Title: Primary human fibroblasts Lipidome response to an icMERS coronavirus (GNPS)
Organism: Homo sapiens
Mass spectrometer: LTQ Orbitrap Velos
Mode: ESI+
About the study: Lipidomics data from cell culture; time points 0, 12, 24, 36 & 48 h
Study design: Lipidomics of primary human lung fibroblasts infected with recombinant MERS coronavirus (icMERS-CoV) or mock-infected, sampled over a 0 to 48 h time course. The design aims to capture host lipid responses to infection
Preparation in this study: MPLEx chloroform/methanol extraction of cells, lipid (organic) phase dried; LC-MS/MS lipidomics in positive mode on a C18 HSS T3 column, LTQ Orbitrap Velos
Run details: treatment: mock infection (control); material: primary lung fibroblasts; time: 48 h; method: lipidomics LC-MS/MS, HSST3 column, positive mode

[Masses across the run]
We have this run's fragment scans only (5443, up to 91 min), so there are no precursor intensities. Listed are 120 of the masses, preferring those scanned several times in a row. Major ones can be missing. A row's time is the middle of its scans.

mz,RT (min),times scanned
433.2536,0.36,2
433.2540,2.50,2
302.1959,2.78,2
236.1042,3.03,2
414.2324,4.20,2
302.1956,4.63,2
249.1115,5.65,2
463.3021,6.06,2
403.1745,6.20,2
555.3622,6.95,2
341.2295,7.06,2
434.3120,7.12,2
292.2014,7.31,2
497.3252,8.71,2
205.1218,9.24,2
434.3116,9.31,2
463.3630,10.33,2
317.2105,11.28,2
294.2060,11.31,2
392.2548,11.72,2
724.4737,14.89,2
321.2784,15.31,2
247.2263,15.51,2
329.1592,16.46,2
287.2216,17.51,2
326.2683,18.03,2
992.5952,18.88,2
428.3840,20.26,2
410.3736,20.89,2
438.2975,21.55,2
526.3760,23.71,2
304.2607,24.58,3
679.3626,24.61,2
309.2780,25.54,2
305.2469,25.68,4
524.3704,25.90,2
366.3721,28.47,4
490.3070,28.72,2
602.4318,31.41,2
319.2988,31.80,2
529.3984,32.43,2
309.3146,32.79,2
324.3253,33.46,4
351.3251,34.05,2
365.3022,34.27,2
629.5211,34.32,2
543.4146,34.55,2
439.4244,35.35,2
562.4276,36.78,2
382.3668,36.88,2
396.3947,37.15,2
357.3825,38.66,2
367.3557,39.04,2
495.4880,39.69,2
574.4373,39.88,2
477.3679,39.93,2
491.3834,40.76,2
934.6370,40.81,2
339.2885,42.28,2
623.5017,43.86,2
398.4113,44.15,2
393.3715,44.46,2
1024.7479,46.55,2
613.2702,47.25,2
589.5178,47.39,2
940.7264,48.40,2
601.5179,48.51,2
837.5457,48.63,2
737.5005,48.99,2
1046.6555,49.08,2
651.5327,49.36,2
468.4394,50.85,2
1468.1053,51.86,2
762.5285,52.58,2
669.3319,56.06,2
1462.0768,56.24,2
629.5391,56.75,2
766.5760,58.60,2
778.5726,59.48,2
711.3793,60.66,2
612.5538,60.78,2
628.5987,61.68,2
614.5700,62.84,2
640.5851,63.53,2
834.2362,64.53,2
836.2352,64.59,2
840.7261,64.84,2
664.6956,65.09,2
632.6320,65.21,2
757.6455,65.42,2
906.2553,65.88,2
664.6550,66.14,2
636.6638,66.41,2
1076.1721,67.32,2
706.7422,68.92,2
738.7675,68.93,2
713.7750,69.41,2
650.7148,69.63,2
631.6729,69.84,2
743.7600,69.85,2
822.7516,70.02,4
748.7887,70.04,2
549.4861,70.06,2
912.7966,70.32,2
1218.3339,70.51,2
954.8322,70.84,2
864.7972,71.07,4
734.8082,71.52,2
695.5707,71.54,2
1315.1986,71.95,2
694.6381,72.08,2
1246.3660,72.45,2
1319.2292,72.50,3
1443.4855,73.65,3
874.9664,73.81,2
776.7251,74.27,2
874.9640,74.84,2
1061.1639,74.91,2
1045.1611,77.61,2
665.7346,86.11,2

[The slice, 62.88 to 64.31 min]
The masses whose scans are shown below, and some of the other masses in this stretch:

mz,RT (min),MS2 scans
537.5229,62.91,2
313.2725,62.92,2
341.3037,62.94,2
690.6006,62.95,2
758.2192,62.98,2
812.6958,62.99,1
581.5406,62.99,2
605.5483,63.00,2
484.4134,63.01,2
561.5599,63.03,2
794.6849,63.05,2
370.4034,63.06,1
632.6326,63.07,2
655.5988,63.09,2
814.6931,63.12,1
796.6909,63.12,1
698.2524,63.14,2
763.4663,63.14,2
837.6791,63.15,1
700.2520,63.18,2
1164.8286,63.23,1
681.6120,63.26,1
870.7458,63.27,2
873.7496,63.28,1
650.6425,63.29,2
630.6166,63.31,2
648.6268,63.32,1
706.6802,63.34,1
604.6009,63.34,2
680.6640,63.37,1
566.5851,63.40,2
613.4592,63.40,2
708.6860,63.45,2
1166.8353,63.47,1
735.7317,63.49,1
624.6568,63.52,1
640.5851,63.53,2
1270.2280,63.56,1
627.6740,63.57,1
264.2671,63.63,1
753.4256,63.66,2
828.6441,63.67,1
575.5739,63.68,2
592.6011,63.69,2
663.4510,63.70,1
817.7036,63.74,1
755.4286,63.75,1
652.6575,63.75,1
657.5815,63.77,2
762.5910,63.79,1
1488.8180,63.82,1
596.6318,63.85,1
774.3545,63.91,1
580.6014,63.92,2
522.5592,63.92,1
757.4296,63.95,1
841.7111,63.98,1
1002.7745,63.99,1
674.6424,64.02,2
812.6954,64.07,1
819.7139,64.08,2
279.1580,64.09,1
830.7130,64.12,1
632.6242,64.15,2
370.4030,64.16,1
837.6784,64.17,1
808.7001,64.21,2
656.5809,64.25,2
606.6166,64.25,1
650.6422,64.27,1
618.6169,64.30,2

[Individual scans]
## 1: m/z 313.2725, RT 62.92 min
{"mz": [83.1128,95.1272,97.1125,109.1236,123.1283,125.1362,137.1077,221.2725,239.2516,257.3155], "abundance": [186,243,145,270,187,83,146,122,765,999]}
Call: The ion is C19H37O3+. This scan alone may not settle the call. Much of the strong signal is not assigned to this ion.

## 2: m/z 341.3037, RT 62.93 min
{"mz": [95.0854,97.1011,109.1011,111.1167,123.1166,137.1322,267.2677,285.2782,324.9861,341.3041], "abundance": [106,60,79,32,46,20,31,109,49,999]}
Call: Likely the lipid MG 18:0 (C21H42O4, [M+H-H2O]+).
Assigned peaks:
- 341.3041 C21H41O3+ (precursor)
- 285.2782 C18H37O2+ loss of C3H4O
- 267.2677 C18H35O+ loss of C3H6O2
- 137.1322 C10H17+
- 123.1166 C9H15+
- 111.1167 C8H15+
- 109.1011 C8H13+
- 97.1011 C7H13+
- 95.0854 C7H11+

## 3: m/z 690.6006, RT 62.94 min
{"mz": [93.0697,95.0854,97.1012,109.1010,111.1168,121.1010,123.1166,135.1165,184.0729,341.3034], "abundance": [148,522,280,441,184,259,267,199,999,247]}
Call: By mass alone: 135.1165 C10H15+, 123.1166 C9H15+, 121.1010 C9H13+, 111.1168 C8H15+, 109.1010 C8H13+, 97.1012 C7H13+, 95.0854 C7H11+, 93.0697 C7H9+.

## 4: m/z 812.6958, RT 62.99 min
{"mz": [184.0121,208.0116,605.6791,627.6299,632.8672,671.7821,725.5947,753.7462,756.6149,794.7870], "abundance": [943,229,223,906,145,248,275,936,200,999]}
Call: The ion is C48H94NO8+. This scan alone may not settle the call. Much of the strong signal is not assigned to this ion.

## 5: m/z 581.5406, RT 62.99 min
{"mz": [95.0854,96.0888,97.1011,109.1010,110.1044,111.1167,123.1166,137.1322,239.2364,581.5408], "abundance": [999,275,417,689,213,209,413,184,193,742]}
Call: By mass alone: 137.1322 C10H17+, 123.1166 C9H15+, 111.1167 C8H15+, 109.1010 C8H13+, 97.1011 C7H13+, 95.0854 C7H11+.

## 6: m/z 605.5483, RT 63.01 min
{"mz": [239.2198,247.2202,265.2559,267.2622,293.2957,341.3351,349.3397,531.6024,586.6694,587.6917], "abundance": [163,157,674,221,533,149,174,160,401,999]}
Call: Tentative composition C39H73O4+. This scan alone may not settle the call.

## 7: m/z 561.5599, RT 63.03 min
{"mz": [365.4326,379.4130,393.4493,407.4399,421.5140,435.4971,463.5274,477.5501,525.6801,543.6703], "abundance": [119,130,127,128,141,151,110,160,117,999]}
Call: Tentative composition C38H73O2+. This scan alone may not settle the call. Much of the strong signal is not assigned to this ion.

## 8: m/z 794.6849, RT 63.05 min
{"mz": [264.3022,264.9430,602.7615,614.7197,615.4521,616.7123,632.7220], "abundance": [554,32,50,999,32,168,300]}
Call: The ion is C48H92NO7+. This scan alone may not settle the call. Much of the strong signal is not assigned to this ion.

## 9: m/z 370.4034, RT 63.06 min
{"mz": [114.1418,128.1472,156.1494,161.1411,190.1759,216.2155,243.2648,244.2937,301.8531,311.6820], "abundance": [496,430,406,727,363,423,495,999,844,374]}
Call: Tentative composition C24H52NO+. This scan alone may not settle the call. Much of the strong signal is not assigned to this ion.

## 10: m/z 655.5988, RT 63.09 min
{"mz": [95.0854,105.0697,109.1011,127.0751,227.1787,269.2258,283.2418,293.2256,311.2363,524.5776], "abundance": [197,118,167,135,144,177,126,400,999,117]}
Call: By mass alone: 109.1011 C8H13+, 105.0697 C8H9+, 95.0854 C7H11+. Tentative formulas, best first: C44H79O3+ 0.50.

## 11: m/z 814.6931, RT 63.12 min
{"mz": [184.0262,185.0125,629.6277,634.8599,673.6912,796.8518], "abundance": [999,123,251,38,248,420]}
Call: Tentative composition C48H94NO8+. The selected precursor is its M+2 isotope peak.

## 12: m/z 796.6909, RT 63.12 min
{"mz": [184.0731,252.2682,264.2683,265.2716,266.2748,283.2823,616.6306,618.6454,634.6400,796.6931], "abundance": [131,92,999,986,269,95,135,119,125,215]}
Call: Tentative composition C48H92NO7+. The selected precursor is its M+2 isotope peak.

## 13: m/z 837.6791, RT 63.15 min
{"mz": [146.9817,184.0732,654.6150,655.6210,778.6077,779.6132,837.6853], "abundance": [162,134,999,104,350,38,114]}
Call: Likely formula C47H95N2O6P ([M+Na]+, ion C47H95N2NaO6P+). Likely class: Sphingolipids.
Assigned peaks:
- 837.6853 C47H95N2NaO6P+ (precursor)
- 778.6077 C44H86NNaO6P+ loss of C3H9N
- 146.9817 C2H5NaO4P+

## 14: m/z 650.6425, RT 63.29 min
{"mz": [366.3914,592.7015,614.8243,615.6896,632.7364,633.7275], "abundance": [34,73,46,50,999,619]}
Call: The ion is C42H84NO3+. This scan alone may not settle the call. Much of the strong signal is not assigned to this ion.

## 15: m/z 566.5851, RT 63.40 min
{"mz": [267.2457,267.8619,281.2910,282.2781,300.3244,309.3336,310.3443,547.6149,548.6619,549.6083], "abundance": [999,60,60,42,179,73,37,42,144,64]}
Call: The ion is C37H76NO2+. This scan alone may not settle the call. Much of the strong signal is not assigned to this ion.

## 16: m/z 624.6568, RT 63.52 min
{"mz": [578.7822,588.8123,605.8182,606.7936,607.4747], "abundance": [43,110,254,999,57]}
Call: Likely inorganic or metal-containing ion. This scan alone may not settle the call.

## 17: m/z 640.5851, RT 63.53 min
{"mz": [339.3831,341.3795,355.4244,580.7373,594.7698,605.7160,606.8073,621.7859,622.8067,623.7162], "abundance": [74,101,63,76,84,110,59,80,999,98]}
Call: Tentative composition C39H78NO5+. Much of the strong signal is not assigned to this ion.

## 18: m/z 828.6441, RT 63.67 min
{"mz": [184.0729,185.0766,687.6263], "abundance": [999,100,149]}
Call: The ion is C47H91NO8P+. Likely class: Glycerophospholipids.
Assigned peaks:
- 687.6263 C45H83O4+
- 184.0729 C5H15NO4P+

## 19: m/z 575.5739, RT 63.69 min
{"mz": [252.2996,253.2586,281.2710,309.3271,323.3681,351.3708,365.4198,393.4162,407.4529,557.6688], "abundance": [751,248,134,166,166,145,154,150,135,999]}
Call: The ion is C39H75O2+. This ion alone may not settle the call. Much of the strong signal is not assigned to this ion.

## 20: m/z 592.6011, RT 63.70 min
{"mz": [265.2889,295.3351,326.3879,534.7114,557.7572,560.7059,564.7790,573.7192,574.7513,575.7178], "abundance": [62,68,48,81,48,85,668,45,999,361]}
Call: The ion is C39H78NO2+. This scan alone may not settle the call. Much of the strong signal is not assigned to this ion.

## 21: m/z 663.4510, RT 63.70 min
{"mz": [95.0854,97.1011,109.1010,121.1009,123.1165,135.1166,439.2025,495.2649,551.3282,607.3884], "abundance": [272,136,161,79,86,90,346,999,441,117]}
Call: [M+H]+ of C42H63O4P; a weak lead is Tris(2,4-di-tert-butylphenyl)phosphate, CC(C)(C)c1ccc(OP(=O)(Oc2ccc(C(C)(C)C)cc2C(C)(C)C)Oc2ccc(C(C)(C)C)cc2C(C)(C)C)c(C(C)(C)C)c1 or something close to it.
Assigned peaks:
- 607.3884 C38H56O4P+ loss of C4H8
- 551.3282 C34H48O4P+
- 495.2649 C30H40O4P+
- 439.2025 C26H32O4P+
- 135.1166 C10H15+
- 123.1165 C9H15+
- 121.1009 C9H13+
- 109.1010 C8H13+
- 97.1011 C7H13+
- 95.0854 C7H11+
Chance of each structure for C42H63O4P [M+H]+:
- Tris(2,4-di-tert-butylphenyl)phosphate, CC(C)(C)c1ccc(OP(=O)(Oc2ccc(C(C)(C)C)cc2C(C)(C)C)Oc2ccc(C(C)(C)C)cc2C(C)(C)C)c(C(C)(C)C)c1, p=0.37
- tris(3,5-ditert-butylphenyl) phosphate, CC(C)(C)c1cc(OP(=O)(Oc2cc(C(C)(C)C)cc(C(C)(C)C)c2)Oc2cc(C(C)(C)C)cc(C(C)(C)C)c2)cc(C(C)(C)C)c1, p=0.04
- none of these, p=0.59

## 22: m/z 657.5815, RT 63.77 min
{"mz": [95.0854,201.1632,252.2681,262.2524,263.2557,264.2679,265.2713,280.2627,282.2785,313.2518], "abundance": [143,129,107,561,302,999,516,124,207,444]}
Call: By mass alone: 95.0854 C7H11+.

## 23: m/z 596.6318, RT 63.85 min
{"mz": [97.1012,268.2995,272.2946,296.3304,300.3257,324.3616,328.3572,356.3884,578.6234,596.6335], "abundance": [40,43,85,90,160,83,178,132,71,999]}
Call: Ion C39H82NO2+; neutral C39H81NO2, RDBE 0; structure open.
Assigned peaks:
- 596.6335 C39H82NO2+ (precursor)
- 578.6234 C39H80NO+ loss of H2O
- 356.3884 C23H50NO+
- 328.3572 C21H46NO+
- 324.3616 C22H46N+
- 300.3257 C19H42NO+
- 296.3304 C20H42N+
- 272.2946 C17H38NO+
- 268.2995 C18H38N+
- 97.1012 C7H13+

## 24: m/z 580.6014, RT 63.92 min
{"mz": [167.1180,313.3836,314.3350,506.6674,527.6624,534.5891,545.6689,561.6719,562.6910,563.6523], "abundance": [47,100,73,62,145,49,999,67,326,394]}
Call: Tentative composition C38H78NO2+. Much of the strong signal is not assigned to this ion.

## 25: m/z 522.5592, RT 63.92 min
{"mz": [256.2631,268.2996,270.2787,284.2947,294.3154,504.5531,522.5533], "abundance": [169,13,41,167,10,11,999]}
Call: Tentative formulas, best first: C35H72NO+ 0.83. The first would be C35H71NO as [M+H]+. Assuming C35H72NO+: fragment formulas: 294.3154 C20H40N+, 284.2947 C18H38NO+, 270.2787 C17H36NO+, 268.2996 C18H38N+, 256.2631 C16H34NO+.

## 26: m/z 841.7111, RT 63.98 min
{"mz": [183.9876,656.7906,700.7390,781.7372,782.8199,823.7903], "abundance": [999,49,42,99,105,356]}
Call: Tentative composition C49H98N2O6P+. This scan alone may not settle the call.

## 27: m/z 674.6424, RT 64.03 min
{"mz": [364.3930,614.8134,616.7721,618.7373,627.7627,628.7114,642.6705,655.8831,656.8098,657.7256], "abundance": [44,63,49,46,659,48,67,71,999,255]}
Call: The ion is C42H85NNaO3+. This ion alone may not settle the call.

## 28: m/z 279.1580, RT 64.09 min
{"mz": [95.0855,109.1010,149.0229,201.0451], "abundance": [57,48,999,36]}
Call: [M+H]+ of C16H22O4; a weak lead is Dibutyl phthalate, CCCCOC(=O)c1ccccc1C(=O)OCCCC or something close to it. Likely class: Benzene and substituted derivatives.
Assigned peaks:
- 149.0229 C8H5O3+
- 109.1010 C8H13+
- 95.0855 C7H11+

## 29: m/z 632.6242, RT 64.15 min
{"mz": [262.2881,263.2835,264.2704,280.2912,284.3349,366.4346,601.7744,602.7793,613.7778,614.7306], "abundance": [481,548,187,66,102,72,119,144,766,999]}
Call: Tentative composition C42H80NO2+. The selected precursor is its M+2 isotope peak.

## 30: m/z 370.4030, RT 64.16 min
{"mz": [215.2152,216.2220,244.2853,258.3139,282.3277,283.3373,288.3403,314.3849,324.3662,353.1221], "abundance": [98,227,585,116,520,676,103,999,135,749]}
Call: The ion is C24H52NO+. This scan alone may not settle the call.

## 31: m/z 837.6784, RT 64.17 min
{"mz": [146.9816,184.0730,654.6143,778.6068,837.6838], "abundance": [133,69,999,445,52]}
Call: Likely the lipid SM 42:1;O2 (C47H95N2O6P, [M+Na]+).
Assigned peaks:
- 837.6838 C47H95N2NaO6P+ (precursor)
- 778.6068 C44H86NNaO6P+ loss of C3H9N
- 146.9816 C2H5NaO4P+

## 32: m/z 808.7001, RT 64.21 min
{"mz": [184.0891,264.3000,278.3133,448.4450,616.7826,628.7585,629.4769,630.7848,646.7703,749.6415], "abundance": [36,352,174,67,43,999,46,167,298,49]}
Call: The ion is C49H94NO7+. This scan alone may not settle the call. Much of the strong signal is not assigned to this ion.

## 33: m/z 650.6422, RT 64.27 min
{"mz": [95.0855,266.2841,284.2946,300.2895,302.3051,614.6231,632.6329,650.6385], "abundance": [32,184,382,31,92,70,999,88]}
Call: The ion is C42H84NO3+. Likely class: Sphingolipids.
Assigned peaks:
- 650.6385 C42H84NO3+ (precursor)
- 632.6329 C42H82NO2+ loss of H2O
- 614.6231 C42H80NO+ loss of 2 H2O
- 302.3051 C18H40NO2+
- 284.2946 C18H38NO+
- 266.2841 C18H36N+

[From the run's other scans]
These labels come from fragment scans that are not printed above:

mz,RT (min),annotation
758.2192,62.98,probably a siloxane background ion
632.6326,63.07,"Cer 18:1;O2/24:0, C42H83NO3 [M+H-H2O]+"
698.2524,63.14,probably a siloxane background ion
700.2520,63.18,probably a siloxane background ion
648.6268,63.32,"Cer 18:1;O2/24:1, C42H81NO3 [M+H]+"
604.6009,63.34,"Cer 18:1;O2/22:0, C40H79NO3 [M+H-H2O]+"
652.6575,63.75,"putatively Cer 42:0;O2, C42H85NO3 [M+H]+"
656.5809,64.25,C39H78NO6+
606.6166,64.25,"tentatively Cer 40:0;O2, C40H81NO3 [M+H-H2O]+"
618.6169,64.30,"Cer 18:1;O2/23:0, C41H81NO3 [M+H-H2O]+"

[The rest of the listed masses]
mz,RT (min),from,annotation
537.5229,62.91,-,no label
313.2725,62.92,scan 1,probably C19H37O3+ (the spectrum may be mixed)
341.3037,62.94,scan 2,"likely MG 18:0, C21H42O4 [M+H-H2O]+"
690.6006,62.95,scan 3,no label
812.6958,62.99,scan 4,probably C48H94NO8+ (the spectrum may be mixed)
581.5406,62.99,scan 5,no label
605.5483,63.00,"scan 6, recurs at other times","tentatively C39H73O4+ (perhaps background, or a peak's tail)"
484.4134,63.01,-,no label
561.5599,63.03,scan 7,tentatively C38H73O2+ (the spectrum may be mixed)
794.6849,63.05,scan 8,probably C48H92NO7+ (the spectrum may be mixed)
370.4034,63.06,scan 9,tentatively C24H52NO+ (the spectrum may be mixed)
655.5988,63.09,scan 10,no label
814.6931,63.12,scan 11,perhaps an isotope peak of C48H94NO8+
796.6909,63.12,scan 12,perhaps an isotope peak of C48H92NO7+
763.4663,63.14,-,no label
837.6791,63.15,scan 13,probably C47H95N2O6P [M+Na]+
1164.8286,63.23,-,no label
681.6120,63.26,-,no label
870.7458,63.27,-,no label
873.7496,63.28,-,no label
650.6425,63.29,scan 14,probably C42H84NO3+ (the spectrum may be mixed)
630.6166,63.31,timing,probably [M+H-H2O]+ of the molecule that gives 648.6268 (Cer 18:1;O2/24:1)
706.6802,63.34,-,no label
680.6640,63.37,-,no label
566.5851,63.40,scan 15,probably C37H76NO2+ (the spectrum may be mixed)
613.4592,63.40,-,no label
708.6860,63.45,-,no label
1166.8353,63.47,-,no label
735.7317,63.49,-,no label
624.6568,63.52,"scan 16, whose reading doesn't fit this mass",no label
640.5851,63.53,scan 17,tentatively C39H78NO5+ (the spectrum may be mixed)
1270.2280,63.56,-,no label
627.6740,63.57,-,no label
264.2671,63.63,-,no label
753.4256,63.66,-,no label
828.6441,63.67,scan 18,C47H91NO8P+
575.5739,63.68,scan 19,probably C39H75O2+ (the spectrum may be mixed)
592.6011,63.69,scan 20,probably C39H78NO2+ (the spectrum may be mixed)
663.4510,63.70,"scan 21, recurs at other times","tentatively Tris(2,4-di-tert-butylphenyl)phosphate or an isomer, C42H63O4P [M+H]+, usually a lab contaminant (perhaps background, or a peak's tail)"
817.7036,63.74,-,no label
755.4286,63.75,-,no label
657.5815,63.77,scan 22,no label
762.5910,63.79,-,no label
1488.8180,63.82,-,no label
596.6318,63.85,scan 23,C39H82NO2+
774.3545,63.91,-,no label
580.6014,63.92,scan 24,tentatively C38H78NO2+ (the spectrum may be mixed)
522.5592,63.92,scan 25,no label
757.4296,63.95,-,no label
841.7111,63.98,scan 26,tentatively C49H98N2O6P+
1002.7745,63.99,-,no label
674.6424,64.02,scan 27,probably C42H85NNaO3+
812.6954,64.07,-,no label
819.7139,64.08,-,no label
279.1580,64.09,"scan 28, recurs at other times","tentatively Dibutyl phthalate or an isomer, C16H22O4 [M+H]+, usually a lab contaminant (perhaps background, or a peak's tail)"
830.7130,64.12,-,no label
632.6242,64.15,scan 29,perhaps an isotope peak of C42H80NO2+
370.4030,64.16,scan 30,probably C24H52NO+
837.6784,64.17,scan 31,"likely SM 42:1;O2, C47H95N2O6P [M+Na]+"
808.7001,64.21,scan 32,probably C49H94NO7+ (the spectrum may be mixed)
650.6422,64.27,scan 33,C42H84NO3+

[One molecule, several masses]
- At 63.32 min, 2 masses probably come from one molecule, Cer 18:1;O2/24:1 (C42H81NO3): 648.6268 [M+H]+ and 630.6166 [M+H-H2O]+.